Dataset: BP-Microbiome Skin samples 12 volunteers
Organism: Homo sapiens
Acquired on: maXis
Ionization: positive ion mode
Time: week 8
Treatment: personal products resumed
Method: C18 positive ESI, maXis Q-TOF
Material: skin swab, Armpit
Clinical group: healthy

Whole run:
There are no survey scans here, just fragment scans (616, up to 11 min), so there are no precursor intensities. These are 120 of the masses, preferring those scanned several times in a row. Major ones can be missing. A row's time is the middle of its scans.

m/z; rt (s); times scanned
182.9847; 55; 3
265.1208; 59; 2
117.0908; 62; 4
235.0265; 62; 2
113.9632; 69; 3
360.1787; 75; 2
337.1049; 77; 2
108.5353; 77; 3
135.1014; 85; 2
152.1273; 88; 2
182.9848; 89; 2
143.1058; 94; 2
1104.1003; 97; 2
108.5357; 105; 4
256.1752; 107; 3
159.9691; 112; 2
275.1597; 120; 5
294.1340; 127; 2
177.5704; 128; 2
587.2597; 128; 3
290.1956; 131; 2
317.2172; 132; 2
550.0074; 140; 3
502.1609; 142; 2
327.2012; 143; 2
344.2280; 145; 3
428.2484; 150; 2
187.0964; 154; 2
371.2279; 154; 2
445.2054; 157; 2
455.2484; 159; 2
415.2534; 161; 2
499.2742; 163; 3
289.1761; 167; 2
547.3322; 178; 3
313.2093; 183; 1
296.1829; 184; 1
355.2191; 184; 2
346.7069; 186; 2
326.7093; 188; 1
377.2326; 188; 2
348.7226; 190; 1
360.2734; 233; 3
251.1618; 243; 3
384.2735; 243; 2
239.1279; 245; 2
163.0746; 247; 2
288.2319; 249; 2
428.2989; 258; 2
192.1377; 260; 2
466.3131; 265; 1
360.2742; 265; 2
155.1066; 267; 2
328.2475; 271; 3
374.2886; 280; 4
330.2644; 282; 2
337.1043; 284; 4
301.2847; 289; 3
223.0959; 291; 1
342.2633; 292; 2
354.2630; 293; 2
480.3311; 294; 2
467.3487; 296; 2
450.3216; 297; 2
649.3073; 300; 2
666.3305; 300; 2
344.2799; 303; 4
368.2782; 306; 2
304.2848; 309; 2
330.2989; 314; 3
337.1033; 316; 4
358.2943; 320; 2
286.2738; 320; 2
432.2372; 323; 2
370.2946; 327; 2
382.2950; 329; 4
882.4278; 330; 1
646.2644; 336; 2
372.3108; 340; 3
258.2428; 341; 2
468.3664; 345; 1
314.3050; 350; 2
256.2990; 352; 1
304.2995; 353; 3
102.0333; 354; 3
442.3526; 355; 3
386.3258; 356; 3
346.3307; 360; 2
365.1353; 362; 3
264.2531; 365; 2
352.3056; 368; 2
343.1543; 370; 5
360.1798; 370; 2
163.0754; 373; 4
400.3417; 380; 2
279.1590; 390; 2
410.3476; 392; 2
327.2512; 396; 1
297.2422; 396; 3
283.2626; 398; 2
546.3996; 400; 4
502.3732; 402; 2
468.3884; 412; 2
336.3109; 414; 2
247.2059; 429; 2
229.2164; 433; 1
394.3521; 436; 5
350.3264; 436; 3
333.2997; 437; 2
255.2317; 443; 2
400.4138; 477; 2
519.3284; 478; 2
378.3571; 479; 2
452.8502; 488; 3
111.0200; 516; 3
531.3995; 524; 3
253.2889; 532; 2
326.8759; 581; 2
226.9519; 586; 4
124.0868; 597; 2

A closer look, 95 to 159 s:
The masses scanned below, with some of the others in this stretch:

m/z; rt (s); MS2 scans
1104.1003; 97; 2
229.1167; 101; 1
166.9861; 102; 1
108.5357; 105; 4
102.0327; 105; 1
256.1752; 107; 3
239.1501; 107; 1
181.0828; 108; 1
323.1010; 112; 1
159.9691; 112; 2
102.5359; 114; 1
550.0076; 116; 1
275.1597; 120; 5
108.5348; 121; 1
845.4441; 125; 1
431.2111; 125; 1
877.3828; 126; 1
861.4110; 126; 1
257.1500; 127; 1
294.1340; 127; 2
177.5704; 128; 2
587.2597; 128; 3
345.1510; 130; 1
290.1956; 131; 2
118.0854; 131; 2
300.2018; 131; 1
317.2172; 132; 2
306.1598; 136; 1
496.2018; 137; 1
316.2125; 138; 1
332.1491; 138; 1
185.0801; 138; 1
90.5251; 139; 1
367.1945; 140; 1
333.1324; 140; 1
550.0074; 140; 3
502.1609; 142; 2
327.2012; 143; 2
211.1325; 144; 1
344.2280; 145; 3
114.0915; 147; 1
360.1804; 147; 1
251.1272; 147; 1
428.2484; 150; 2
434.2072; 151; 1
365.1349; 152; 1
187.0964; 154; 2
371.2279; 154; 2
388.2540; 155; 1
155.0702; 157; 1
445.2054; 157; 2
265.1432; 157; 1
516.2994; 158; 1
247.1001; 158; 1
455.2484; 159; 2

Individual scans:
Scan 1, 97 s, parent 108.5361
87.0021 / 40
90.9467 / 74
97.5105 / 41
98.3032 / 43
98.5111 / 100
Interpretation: Reads as inorganic or metal-containing ion. A better scan would help confirm this.

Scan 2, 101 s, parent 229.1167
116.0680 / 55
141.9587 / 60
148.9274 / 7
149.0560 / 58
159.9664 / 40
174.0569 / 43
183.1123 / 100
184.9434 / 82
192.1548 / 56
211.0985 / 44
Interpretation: The ion is C10H17N2O4+. A better scan would help confirm this. Some main peaks are unassigned, so the spectrum may be mixed.

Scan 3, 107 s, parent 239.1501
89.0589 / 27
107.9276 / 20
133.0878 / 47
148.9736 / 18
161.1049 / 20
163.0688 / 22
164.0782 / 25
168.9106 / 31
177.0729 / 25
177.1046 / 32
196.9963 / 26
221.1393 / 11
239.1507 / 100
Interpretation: The ion is C10H23O6+. A better scan would help confirm this. Some main peaks are unassigned, so the spectrum may be mixed.

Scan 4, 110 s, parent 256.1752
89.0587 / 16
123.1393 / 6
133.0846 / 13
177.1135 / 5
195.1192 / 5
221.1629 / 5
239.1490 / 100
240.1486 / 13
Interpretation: [M+NH4]+ of C10H22O6, probably pentaethylene glycol, OCCOCCOCCOCCOCCO. A better scan would help confirm this.
Peak assignments: 89.0587 = C4H9O2+ (piece *CCOCCO); 133.0846 = C6H13O3+ (piece *CCOCCOCCO); 177.1135 = C8H17O4+ (piece *CCOCCOCCOCCO); 239.1490 = C10H23O6+ (loss of NH3)
Candidates for C10H22O6 [M+NH4]+, with the chance of each: pentaethylene glycol, OCCOCCOCCOCCOCCO: 0.82; other: 0.18

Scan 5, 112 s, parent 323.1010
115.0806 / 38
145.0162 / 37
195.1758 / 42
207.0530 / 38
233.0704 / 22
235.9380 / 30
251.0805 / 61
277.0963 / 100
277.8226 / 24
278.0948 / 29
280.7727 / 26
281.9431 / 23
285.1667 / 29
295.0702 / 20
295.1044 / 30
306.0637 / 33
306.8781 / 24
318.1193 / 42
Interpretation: Losses from the precursor: CO to 295.1044, C2H4 to 295.0702, CH2O2 to 277.0963.

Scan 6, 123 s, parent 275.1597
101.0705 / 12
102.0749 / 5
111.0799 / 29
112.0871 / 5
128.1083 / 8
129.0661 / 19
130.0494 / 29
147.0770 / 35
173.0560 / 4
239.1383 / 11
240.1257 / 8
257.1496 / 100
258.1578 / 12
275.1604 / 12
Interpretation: The ion is C12H23N2O5+. Likely class: Carboxylic acids and derivatives.
Peak assignments: 101.0705 = C4H9N2O+; 111.0799 = C7H11O+; 128.1083 = C7H14NO+; 129.0661 = C5H9N2O2+; 130.0494 = C5H8NO3+; 147.0770 = C5H11N2O3+; 173.0560 = C6H9N2O4+; 239.1383 = C12H19N2O3+ (loss of 2 H2O); 257.1496 = C12H21N2O4+ (loss of H2O); 275.1604 = C12H23N2O5+ (precursor)

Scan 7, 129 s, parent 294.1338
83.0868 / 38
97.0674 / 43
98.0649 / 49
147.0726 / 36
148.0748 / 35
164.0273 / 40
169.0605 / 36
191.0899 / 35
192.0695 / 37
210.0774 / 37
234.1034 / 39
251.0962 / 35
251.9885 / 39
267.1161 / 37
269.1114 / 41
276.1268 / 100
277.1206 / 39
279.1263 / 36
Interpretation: Ion formula probably C15H20NO5+. A better scan would help confirm this. Some main peaks are unassigned, so the spectrum may be mixed.

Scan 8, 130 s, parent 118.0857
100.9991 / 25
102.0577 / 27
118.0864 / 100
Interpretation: The ion is C5H12NO2+. A better scan would help confirm this.

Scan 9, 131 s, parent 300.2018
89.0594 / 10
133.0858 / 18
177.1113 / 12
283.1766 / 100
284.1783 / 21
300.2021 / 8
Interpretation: Best structure, with high confidence: Hexaethylene glycol, OCCOCCOCCOCCOCCOCCO (C12H26O7, [M+NH4]+). Likely class: Organooxygen compounds.
Peak assignments: 89.0594 = C4H9O2+ (piece *CCOCCO); 133.0858 = C6H13O3+ (piece *CCOCCOCCO); 283.1766 = C12H27O7+ (loss of NH3); 300.2021 = C12H30NO7+ (precursor)
Candidates for C12H26O7 [M+NH4]+, with the chance of each: Hexaethylene glycol, OCCOCCOCCOCCOCCOCCO: 0.96; other: 0.04

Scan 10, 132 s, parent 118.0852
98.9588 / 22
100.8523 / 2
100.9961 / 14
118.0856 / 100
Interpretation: Ion formula probably C5H12NO2+. A better scan would help confirm this.

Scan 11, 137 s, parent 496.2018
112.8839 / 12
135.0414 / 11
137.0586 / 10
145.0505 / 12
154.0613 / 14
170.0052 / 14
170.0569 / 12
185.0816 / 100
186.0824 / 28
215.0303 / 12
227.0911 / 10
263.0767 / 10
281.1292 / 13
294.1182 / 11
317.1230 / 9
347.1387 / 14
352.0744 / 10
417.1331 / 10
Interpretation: Ion formula probably C20H34NO13+.
Peak assignments: 137.0586 = C8H9O2+; 145.0505 = C6H9O4+; 185.0816 = C9H13O4+; 227.0911 = C11H15O5+; 263.0767 = C10H15O8+; 294.1182 = C11H20NO8+; 317.1230 = C14H21O8+

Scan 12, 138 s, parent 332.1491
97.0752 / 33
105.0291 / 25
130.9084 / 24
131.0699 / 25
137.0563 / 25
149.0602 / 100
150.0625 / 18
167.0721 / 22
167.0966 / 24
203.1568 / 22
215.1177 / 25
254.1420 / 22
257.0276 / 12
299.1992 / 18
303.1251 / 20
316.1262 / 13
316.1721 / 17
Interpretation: Ion formula probably C18H22NO5+. Some main peaks are unassigned, so the spectrum may be mixed.

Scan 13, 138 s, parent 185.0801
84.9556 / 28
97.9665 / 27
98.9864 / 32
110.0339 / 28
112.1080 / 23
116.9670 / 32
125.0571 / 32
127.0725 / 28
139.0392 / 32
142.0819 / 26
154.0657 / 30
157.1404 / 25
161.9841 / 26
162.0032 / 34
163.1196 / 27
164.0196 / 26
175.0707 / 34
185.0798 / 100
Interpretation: The ion is C9H13O4+. A better scan would help confirm this. Some main peaks are unassigned, so the spectrum may be mixed.

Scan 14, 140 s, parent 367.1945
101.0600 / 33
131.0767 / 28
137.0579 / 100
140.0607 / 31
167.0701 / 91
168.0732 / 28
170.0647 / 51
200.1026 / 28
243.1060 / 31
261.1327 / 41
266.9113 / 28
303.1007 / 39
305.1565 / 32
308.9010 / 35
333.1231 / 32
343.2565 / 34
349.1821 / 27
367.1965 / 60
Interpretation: Ion formula probably C15H28N4NaO5+. Another ion of the same compound would help confirm this.
Peak assignments: 101.0600 = C5H9O2+; 137.0579 = C6H10NaO2+; 167.0701 = C9H11O3+; 243.1060 = C7H16N4NaO4+; 305.1565 = C13H22N4NaO3+ (loss of C2H6O2); 349.1821 = C15H26N4NaO4+ (loss of H2O); 367.1965 = C15H28N4NaO5+ (precursor)

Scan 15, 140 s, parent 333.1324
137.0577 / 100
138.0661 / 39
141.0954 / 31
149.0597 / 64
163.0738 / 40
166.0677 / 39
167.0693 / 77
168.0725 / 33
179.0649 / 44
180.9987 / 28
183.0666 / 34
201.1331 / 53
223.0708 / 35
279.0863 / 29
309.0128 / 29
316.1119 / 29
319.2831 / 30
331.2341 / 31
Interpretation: Ion formula probably C18H21O6+. Some main peaks are unassigned, so the spectrum may be mixed.

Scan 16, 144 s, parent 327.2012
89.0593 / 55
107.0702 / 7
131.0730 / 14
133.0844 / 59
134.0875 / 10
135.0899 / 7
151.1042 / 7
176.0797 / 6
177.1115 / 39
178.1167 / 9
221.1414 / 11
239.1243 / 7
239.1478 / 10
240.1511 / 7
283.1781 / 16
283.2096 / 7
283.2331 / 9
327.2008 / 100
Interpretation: Best structure, with high confidence: heptaethylene glycol, OCCOCCOCCOCCOCCOCCOCCO (C14H30O8, [M+H]+). Likely class: Organooxygen compounds. A better scan would help confirm this.
Peak assignments: 89.0593 = C4H9O2+ (piece *CCOCCO); 107.0702 = C4H11O3+ (piece *OCCOCCO); 133.0844 = C6H13O3+ (piece *CCOCCOCCO); 177.1115 = C8H17O4+ (piece *CCOCCOCCOCCO); 239.1478 = C10H23O6+ (piece *OCCOCCOCCOCCOCCO); 327.2008 = C14H31O8+ (precursor)
Candidates for C14H30O8 [M+H]+, with the chance of each: heptaethylene glycol, OCCOCCOCCOCCOCCOCCOCCO: 0.93; other: 0.07

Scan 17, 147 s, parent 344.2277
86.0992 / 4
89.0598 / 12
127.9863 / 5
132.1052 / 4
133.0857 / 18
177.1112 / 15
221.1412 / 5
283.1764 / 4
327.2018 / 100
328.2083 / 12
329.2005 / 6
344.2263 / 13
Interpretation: Comes out with scan 16, and together they fit one molecule, C14H30O8, as [M+H]+ there and [M+NH4]+ here. The ion is then C14H34NO8+.
Peak assignments: 89.0598 = C4H9O2+; 133.0857 = C6H13O3+; 177.1112 = C8H17O4+; 283.1764 = C12H27O7+ (loss of C2H7NO); 327.2018 = C14H31O8+ (loss of NH3); 344.2263 = C14H34NO8+ (precursor)

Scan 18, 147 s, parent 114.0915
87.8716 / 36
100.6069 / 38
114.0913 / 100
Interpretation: Ion formula probably C6H12NO+. A better scan would help confirm this.

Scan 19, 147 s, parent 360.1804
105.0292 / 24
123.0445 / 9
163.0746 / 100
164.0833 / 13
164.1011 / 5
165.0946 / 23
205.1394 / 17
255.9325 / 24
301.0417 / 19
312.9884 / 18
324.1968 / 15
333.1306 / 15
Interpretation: Ion formula probably C20H26NO5+. Some main peaks are unassigned, so the spectrum may be mixed.

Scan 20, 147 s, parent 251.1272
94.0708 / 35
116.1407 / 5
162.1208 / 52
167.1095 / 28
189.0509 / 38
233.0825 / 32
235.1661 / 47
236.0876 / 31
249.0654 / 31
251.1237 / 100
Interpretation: Ion formula probably C12H20NaO4+. A better scan would help confirm this. Some main peaks are unassigned, so the spectrum may be mixed.

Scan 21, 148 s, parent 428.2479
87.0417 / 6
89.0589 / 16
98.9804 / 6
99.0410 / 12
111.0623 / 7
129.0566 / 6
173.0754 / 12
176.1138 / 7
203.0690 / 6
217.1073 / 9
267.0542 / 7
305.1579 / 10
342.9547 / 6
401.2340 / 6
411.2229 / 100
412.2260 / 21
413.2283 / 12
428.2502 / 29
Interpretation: Losses from the precursor: NH3 to 411.2229. By mass alone: 89.0589 C4H9O2+. Commonly read as 89.0589 (polyethylene glycol unit), though other structures fit.

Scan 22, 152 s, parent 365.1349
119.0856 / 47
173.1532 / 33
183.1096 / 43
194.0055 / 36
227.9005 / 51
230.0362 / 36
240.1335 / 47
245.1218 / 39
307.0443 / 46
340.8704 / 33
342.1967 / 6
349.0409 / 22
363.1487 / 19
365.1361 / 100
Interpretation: Ion formula probably C20H22NaO5+. Another ion of the same compound would help confirm this. Some main peaks are unassigned, so the spectrum may be mixed.

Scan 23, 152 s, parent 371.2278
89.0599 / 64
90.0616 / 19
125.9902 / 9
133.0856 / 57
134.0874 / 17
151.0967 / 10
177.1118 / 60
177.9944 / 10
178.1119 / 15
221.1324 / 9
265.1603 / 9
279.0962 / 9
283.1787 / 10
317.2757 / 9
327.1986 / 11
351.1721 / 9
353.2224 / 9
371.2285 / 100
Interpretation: Ion formula probably C16H35O9+. A better scan would help confirm this.
Peak assignments: 89.0599 = C4H9O2+; 133.0856 = C6H13O3+; 151.0967 = C6H15O4+; 177.1118 = C8H17O4+; 327.1986 = C14H31O8+ (loss of C2H4O); 371.2285 = C16H35O9+ (precursor)

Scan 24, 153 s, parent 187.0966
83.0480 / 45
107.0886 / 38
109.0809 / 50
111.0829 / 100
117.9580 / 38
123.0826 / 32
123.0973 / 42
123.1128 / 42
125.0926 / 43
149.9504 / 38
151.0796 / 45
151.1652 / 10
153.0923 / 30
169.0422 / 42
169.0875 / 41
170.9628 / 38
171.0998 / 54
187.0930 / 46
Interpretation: The ion is C9H15O4+. A better scan would help confirm this. Some main peaks are unassigned, so the spectrum may be mixed.

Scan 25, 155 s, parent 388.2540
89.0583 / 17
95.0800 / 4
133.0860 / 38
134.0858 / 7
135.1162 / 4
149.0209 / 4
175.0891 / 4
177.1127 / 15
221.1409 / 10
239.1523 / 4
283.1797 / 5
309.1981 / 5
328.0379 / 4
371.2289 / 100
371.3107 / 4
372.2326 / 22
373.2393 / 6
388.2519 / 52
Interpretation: [M+NH4]+ of C16H34O9, probably Octaethylene glycol, OCCOCCOCCOCCOCCOCCOCCOCCO.
Peak assignments: 89.0583 = C4H9O2+ (piece *CCOCCO); 133.0860 = C6H13O3+ (piece *CCOCCOCCO); 135.1162 = C10H15+; 177.1127 = C8H17O4+ (piece *CCOCCOCCOCCO); 371.2289 = C16H35O9+ (loss of NH3); 388.2519 = C16H38NO9+ (precursor)
Candidates for C16H34O9 [M+NH4]+, with the chance of each: Octaethylene glycol, OCCOCCOCCOCCOCCOCCOCCOCCO: 0.84; other: 0.16

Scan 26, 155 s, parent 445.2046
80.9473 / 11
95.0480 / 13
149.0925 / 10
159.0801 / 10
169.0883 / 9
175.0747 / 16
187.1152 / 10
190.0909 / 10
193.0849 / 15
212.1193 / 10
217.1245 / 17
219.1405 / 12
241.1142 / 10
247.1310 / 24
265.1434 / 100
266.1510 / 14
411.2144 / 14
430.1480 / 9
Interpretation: Tentatively dihydrophaseic acid 4-O-glucoside, CC(C=CC1(O)C2(C)COC1(C)CC(OC1OC(CO)C(O)C(O)C1O)C2)=CC(=O)O or a related isomer (C21H32O10, [M+H]+).
Peak assignments: 95.0480 = C6H7O+; 159.0801 = C11H11O+; 175.0747 = C11H11O2+; 193.0849 = C11H13O3+; 247.1310 = C15H19O3+; 265.1434 = C15H21O4+

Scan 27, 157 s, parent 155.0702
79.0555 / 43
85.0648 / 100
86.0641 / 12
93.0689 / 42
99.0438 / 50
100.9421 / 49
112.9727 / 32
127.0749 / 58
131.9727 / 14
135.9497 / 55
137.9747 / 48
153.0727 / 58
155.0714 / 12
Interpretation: Ion formula probably C8H11O3+.
Peak assignments: 79.0555 = C6H7+ (loss of C2H4O3); 85.0648 = C5H9O+ (loss of C3H2O2); 93.0689 = C7H9+ (loss of CH2O3); 99.0438 = C5H7O2+ (loss of C3H4O); 127.0749 = C7H11O2+ (loss of CO); 155.0714 = C8H11O3+ (precursor)
Candidates for C8H10O3 [M+H]+, with the chance of each: 2-ethylcyclohexane-1,3,5-trione, CCC1C(=O)CC(=O)CC1=O: 0.17; 4,4-bis(ethenyl)-1,3-dioxan-2-one, C=CC1(C=C)CCOC(=O)O1: 0.10; methyl 2-(prop-2-ynoxymethyl)prop-2-enoate, C#CCOCC(=C)C(=O)OC: 0.07; 3-ethyl-4-ethylideneoxolane-2,5-dione, CC=C1C(=O)OC(=O)C1CC: 0.05; other: 0.61

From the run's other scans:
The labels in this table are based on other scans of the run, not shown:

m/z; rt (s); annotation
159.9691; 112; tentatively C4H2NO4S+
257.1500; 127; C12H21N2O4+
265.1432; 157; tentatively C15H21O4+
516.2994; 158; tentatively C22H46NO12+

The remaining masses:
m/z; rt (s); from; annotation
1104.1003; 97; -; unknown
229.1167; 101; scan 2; probably C10H17N2O4+ (the spectrum may be mixed)
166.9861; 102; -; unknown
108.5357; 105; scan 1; probably an inorganic or metal-containing ion
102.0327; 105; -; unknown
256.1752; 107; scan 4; likely pentaethylene glycol, C10H22O6 [M+NH4]+, usually a lab contaminant
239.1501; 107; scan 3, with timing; probably [M+H]+ of the molecule that gives 256.1752 (likely pentaethylene glycol), usually a lab contaminant
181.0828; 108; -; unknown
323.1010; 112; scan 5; unknown
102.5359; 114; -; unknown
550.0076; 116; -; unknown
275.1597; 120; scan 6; C12H23N2O5+
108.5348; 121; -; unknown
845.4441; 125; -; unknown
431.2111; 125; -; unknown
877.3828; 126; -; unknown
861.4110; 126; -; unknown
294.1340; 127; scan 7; tentatively C15H20NO5+ (the spectrum may be mixed)
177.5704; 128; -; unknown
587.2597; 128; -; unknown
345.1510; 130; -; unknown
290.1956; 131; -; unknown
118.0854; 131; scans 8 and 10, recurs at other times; probably C5H12NO2+ (perhaps background, or a peak's tail)
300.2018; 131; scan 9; Hexaethylene glycol, C12H26O7 [M+NH4]+, usually a lab contaminant
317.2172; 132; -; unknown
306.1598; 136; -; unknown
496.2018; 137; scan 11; tentatively C20H34NO13+
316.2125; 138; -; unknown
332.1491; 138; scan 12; tentatively C18H22NO5+ (the spectrum may be mixed)
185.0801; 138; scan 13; probably C9H13O4+ (the spectrum may be mixed)
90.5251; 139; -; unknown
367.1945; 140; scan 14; tentatively C15H28N4NaO5+
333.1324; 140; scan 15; tentatively C18H21O6+ (the spectrum may be mixed)
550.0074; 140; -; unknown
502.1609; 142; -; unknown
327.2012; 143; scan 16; likely heptaethylene glycol, C14H30O8 [M+H]+, usually a lab contaminant
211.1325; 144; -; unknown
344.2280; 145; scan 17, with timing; probably [M+NH4]+ of the molecule that gives 327.2012 (likely heptaethylene glycol), usually a lab contaminant
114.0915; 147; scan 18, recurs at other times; tentatively C6H12NO+ (perhaps background, or a peak's tail)
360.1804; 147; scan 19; tentatively C20H26NO5+ (the spectrum may be mixed)
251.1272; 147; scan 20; tentatively C12H20NaO4+ (the spectrum may be mixed)
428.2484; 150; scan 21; unknown
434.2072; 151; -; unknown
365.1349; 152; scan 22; tentatively C20H22NaO5+ (the spectrum may be mixed)
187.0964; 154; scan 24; probably C9H15O4+ (the spectrum may be mixed)
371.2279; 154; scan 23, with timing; probably [M+H]+ of the molecule that gives 388.2540 (likely Octaethylene glycol), usually a lab contaminant
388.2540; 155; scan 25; likely Octaethylene glycol, C16H34O9 [M+NH4]+, usually a lab contaminant
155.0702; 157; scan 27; tentatively C8H11O3+
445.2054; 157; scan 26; tentatively dihydrophaseic acid 4-O-glucoside or an isomer, C21H32O10 [M+H]+
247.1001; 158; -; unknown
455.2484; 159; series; probably an ethoxylated polymer, one of a series 44.026 Da apart in neutral mass

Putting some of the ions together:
- At 107 s, 2 masses probably come from one molecule, likely pentaethylene glycol (C10H22O6), usually a lab contaminant: 256.1752 [M+NH4]+ and 239.1501 [M+H]+.
- At 143 s, 2 masses probably come from one molecule, likely heptaethylene glycol (C14H30O8), usually a lab contaminant: 327.2012 [M+H]+ and 344.2280 [M+NH4]+.
- At 155 s, 2 masses probably come from one molecule, likely Octaethylene glycol (C16H34O9), usually a lab contaminant: 388.2540 [M+NH4]+ and 371.2279 [M+H]+.